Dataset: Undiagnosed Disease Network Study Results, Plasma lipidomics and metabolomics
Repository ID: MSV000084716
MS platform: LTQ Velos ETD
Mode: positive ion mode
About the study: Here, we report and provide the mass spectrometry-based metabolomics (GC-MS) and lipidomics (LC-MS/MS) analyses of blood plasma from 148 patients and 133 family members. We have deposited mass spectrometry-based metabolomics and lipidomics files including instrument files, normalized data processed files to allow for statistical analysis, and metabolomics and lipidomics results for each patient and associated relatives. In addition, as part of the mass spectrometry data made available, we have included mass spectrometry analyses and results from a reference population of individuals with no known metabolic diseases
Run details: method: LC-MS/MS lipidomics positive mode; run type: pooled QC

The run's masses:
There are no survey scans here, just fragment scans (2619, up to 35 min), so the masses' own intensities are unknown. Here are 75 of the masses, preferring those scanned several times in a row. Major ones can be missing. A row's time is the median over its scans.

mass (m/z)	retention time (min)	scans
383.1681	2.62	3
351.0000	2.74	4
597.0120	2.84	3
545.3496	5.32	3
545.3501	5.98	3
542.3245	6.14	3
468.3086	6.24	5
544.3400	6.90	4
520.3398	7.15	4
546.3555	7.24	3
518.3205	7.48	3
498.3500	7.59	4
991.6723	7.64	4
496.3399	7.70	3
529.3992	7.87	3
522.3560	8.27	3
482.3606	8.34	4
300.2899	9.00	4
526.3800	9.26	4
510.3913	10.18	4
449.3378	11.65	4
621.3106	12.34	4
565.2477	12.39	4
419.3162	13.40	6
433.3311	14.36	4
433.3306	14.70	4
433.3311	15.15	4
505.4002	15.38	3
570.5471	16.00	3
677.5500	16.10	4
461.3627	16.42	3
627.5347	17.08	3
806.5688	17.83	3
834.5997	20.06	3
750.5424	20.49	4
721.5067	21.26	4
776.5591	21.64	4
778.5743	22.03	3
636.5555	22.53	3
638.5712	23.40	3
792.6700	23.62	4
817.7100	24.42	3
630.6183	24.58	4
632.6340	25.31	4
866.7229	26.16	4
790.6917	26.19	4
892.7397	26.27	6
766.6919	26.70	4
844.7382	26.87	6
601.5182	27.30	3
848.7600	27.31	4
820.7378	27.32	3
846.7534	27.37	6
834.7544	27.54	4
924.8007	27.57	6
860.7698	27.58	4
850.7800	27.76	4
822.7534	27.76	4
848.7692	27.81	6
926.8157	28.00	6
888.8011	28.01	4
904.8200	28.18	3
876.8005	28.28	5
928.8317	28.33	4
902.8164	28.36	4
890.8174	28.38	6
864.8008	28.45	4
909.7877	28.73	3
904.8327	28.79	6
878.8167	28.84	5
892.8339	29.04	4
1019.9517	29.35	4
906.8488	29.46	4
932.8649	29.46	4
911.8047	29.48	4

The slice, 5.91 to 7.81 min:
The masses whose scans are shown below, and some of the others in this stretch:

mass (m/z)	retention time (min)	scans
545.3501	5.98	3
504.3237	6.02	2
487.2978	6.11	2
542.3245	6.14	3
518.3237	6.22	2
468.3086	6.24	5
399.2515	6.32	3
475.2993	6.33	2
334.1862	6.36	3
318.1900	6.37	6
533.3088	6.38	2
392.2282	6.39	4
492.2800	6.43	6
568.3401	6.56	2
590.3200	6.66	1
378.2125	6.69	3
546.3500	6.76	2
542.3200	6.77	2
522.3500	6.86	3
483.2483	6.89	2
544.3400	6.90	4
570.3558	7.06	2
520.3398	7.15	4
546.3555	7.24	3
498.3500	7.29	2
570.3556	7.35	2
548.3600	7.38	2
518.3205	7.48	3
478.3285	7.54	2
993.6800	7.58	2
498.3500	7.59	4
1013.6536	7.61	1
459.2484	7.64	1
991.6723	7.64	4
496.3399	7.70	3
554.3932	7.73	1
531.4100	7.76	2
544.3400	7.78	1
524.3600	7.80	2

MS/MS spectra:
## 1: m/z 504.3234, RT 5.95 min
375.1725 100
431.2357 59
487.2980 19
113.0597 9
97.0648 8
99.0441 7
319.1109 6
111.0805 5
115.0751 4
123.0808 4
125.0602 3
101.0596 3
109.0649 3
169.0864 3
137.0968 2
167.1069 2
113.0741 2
Best ion formula, uncertain: C29H47NO4P+. Confidence 0.59.
Peak formulas, by exact mass: m/z 487.2980 C29H44O4P+ loss of NH3 | m/z 431.2357 C25H36O4P+ loss of C4H11N | m/z 375.1725 C21H28O4P+ | m/z 319.1109 C17H20O4P+ | m/z 111.0805 C7H11O+ | m/z 97.0648 C6H9O+
Chance of each structure for C29H43O4P [M+NH4]+: 47% CC(C)(C)c1cc2c(c(C(C)(C)C)c1)OP(=O)(O)Oc1c(cc(C(C)(C)C)cc1C(C)(C)C)C2 | 53% none of these

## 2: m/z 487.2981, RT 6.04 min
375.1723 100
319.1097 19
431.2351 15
[M+H]+ of C29H43O4P; best candidate, uncertain: CC(C)(C)c1cc2c(c(C(C)(C)C)c1)OP(=O)(O)Oc1c(cc(C(C)(C)C)cc1C(C)(C)C)C2. Confidence 0.54. Class: Organic phosphoric acids and derivatives.
Peak formulas, by exact mass: m/z 431.2351 C25H36O4P+ loss of C4H8 | m/z 375.1723 C21H28O4P+ | m/z 319.1097 C17H20O4P+
Chance of each structure for C29H43O4P [M+H]+: 54% CC(C)(C)c1cc2c(c(C(C)(C)C)c1)OP(=O)(O)Oc1c(cc(C(C)(C)C)cc1C(C)(C)C)C2 | 4% CC(C)(C)c1ccc2c(C(C)(C)C)c1Cc1c(C(C)(C)C)ccc(c1C(C)(C)C)OP(=O)(O)O2 | 4% COP1(=O)Oc2c(cc(C(C)(C)C)cc2C(C)(C)C)-c2cc(C(C)(C)C)cc(C(C)(C)C)c2O1 | 4% CC(C)(C)c1cc2c(c(C(C)(C)C)c1)Cc1c(cc(C(C)(C)C)cc1C(C)(C)C)OP(=O)(O)O2 | 34% none of these

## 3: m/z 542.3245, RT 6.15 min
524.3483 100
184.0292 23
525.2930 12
Best ion formula, uncertain: C28H49NO7P+. This scan alone may not settle the call. Much of the strong signal is not assigned to this ion.

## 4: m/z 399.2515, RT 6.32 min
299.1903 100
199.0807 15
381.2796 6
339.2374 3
The ion is C18H40O7P+. This scan alone may not settle the call. Much of the strong signal is not assigned to this ion.

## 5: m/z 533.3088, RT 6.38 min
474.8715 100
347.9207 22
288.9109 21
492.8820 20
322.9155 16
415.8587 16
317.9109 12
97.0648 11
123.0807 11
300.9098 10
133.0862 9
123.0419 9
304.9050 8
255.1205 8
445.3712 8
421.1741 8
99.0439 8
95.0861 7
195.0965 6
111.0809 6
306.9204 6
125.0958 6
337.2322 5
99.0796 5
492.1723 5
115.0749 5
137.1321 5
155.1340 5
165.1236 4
Best ion formula, uncertain: C30H45O8+. This scan alone may not settle the call. Much of the strong signal is not assigned to this ion.

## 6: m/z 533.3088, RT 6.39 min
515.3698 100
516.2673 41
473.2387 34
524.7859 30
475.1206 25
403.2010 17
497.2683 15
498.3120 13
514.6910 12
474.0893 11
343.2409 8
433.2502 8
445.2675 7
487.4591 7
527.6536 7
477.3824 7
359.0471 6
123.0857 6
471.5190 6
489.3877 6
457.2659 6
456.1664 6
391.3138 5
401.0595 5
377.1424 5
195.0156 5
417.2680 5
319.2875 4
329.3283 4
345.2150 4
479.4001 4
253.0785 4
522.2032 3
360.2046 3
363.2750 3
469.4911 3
Best ion formula, uncertain: C30H45O8+. This scan alone may not settle the call.

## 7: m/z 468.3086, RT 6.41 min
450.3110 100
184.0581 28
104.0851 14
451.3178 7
Best ion formula, uncertain: C22H47NO7P+. Much of the strong signal is not assigned to this ion.

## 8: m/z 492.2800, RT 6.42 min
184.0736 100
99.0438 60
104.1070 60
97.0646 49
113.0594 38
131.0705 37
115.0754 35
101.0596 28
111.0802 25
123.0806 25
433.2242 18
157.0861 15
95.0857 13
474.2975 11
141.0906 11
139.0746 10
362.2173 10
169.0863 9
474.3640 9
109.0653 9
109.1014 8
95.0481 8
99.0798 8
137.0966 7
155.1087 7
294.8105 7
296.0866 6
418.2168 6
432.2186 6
Small ions: 157.0861 C8H13O3+, 137.0966 C9H13O+, 131.0705 C6H11O3+, 123.0806 C8H11O+, 115.0754 C6H11O2+, 109.1014 C8H13+, 109.0653 C7H9O+, 104.1070 C5H14NO+, 101.0596 C5H9O2+, 95.0857 C7H11+.

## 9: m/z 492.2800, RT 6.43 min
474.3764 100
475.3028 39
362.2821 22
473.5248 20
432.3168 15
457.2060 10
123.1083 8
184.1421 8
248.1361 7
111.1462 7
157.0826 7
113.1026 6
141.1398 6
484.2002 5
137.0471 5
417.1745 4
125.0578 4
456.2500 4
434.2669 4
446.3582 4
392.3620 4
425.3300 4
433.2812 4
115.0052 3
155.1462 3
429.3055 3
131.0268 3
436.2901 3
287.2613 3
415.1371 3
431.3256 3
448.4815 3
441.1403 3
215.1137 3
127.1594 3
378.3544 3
The ion is C23H42NO10+. This scan alone may not settle the call.

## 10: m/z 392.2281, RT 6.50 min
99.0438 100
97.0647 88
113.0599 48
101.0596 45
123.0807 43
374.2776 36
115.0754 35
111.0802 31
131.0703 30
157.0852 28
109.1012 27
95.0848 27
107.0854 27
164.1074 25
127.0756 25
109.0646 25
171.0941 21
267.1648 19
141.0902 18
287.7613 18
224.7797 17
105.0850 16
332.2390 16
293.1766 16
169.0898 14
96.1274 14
Best ion formula, uncertain: C18H34NO8+. Confidence 0.64.
Peak formulas, by exact mass: m/z 164.1074 C10H14NO+ | m/z 157.0852 C8H13O3+ | m/z 141.0902 C8H13O2+ | m/z 131.0703 C6H11O3+ | m/z 127.0756 C7H11O2+ | m/z 123.0807 C8H11O+ | m/z 115.0754 C6H11O2+ | m/z 113.0599 C6H9O2+ | m/z 111.0802 C7H11O+ | m/z 109.1012 C8H13+ | m/z 109.0646 C7H9O+ | m/z 107.0854 C8H11+ | m/z 101.0596 C5H9O2+ | m/z 99.0438 C5H7O2+ | m/z 97.0647 C6H9O+ | m/z 95.0848 C7H11+

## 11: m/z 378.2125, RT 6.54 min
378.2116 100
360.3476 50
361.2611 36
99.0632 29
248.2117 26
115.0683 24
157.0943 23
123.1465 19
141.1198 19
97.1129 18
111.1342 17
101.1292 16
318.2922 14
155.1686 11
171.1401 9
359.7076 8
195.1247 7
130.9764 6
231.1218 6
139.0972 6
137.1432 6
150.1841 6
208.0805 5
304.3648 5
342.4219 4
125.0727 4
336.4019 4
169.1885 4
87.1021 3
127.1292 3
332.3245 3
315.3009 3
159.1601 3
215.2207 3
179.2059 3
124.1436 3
Small ions: 159.1601 C7H19N4+, 139.0972 C6H11N4+.

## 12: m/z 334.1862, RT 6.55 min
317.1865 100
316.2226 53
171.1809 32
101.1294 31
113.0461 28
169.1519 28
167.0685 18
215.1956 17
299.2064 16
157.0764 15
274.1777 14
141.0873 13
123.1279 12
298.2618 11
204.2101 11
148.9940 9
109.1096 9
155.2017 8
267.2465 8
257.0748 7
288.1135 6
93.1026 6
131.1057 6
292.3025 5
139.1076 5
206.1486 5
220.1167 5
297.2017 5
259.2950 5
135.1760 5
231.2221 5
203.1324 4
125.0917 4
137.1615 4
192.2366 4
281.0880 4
Best ion formula, uncertain: C15H28NO7+. This scan alone may not settle the call.

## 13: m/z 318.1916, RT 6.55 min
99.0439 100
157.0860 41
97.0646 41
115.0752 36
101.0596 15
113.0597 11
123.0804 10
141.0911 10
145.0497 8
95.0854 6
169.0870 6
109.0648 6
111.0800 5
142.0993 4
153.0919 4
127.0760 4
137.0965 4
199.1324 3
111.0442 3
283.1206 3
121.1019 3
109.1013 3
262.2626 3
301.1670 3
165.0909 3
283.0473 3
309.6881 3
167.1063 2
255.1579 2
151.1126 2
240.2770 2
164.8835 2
C15H28NO6+; most likely C15H24O6 as [M+NH4]+. No structure assigned. Confidence 0.87.
Peak formulas, by exact mass: m/z 157.0860 C8H13O3+ | m/z 153.0919 C9H13O2+ | m/z 145.0497 C6H9O4+ | m/z 141.0911 C8H13O2+ | m/z 127.0760 C7H11O2+ | m/z 123.0804 C8H11O+ | m/z 115.0752 C6H11O2+ | m/z 113.0597 C6H9O2+ | m/z 111.0800 C7H11O+ | m/z 109.0648 C7H9O+ | m/z 101.0596 C5H9O2+ | m/z 99.0439 C5H7O2+ | m/z 97.0646 C6H9O+ | m/z 95.0854 C7H11+
Chance of each structure for C15H24O6 [M+NH4]+: 11% CC=COC1C(C2COC(C)(C)O2)OC2OC(C)(C)OC21 | 89% none of these

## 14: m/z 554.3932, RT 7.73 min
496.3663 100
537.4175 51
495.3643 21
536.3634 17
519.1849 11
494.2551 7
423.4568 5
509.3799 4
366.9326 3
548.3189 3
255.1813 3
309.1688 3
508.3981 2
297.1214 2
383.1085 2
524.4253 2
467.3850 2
Best ion formula, uncertain: C26H57N3O7P+. This scan alone may not settle the call.

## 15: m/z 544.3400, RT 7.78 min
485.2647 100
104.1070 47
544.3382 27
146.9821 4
Probably LPC 20:4, C28H50NO7P, as [M+H]+. Confidence 0.87.
Peak formulas, by exact mass: m/z 544.3382 C28H51NO7P+ (precursor) | m/z 485.2647 C25H42O7P+ loss of C3H9N | m/z 104.1070 C5H14NO+

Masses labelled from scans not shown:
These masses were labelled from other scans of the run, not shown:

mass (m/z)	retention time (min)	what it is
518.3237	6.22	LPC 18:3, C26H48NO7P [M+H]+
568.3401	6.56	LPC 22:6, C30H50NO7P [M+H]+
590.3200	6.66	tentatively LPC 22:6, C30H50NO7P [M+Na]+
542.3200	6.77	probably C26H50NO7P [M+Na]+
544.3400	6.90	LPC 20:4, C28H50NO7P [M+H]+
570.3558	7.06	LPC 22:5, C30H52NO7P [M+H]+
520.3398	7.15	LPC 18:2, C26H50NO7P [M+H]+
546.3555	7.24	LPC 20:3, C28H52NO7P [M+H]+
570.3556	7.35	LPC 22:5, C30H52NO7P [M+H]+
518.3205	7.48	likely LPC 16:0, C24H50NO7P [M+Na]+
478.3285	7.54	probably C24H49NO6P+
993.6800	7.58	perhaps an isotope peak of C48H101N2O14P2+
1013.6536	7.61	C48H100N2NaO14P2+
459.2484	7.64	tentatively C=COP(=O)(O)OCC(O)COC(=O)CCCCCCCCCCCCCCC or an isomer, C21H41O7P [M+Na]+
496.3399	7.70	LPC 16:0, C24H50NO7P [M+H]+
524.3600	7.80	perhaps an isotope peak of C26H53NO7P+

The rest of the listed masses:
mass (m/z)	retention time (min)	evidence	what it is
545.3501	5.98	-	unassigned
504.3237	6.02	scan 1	tentatively C29H47NO4P+
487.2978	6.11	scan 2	tentatively CC(C)(C)c1cc2c(c(C(C)(C)C)c1)OP(=O)(O)Oc1c(cc(C(C)(C)C)cc1C(C)(C)C)C2, C29H43O4P [M+H]+, usually a lab contaminant
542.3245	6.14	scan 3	tentatively C28H49NO7P+ (the spectrum may be mixed)
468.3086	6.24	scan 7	tentatively C22H47NO7P+ (the spectrum may be mixed)
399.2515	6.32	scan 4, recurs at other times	probably C18H40O7P+ (the spectrum may be mixed) (perhaps background, or a peak's tail)
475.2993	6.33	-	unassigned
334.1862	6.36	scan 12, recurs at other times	tentatively C15H28NO7+ (perhaps background, or a peak's tail)
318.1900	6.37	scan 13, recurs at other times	probably C15H24O6 [M+NH4]+ (perhaps background, or a peak's tail)
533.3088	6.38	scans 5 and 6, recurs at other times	tentatively C30H45O8+ (the spectrum may be mixed) (perhaps background, or a peak's tail)
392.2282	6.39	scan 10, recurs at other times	tentatively C18H34NO8+ (perhaps background, or a peak's tail)
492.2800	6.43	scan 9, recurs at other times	probably C23H42NO10+ (perhaps background, or a peak's tail)
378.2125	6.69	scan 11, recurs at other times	unassigned (perhaps background, or a peak's tail)
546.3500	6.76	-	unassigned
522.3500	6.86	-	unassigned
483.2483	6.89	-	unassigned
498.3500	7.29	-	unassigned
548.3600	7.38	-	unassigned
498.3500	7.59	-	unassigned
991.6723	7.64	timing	probably [2M+H]+ of the molecule that gives 496.3399 (LPC 16:0)
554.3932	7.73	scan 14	tentatively C26H57N3O7P+
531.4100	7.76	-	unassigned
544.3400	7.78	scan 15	likely LPC 20:4, C28H50NO7P [M+H]+

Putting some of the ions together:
- At 7.70 min, 2 masses probably come from one molecule, LPC 16:0 (C24H50NO7P): 496.3399 [M+H]+ and 991.6723 [2M+H]+.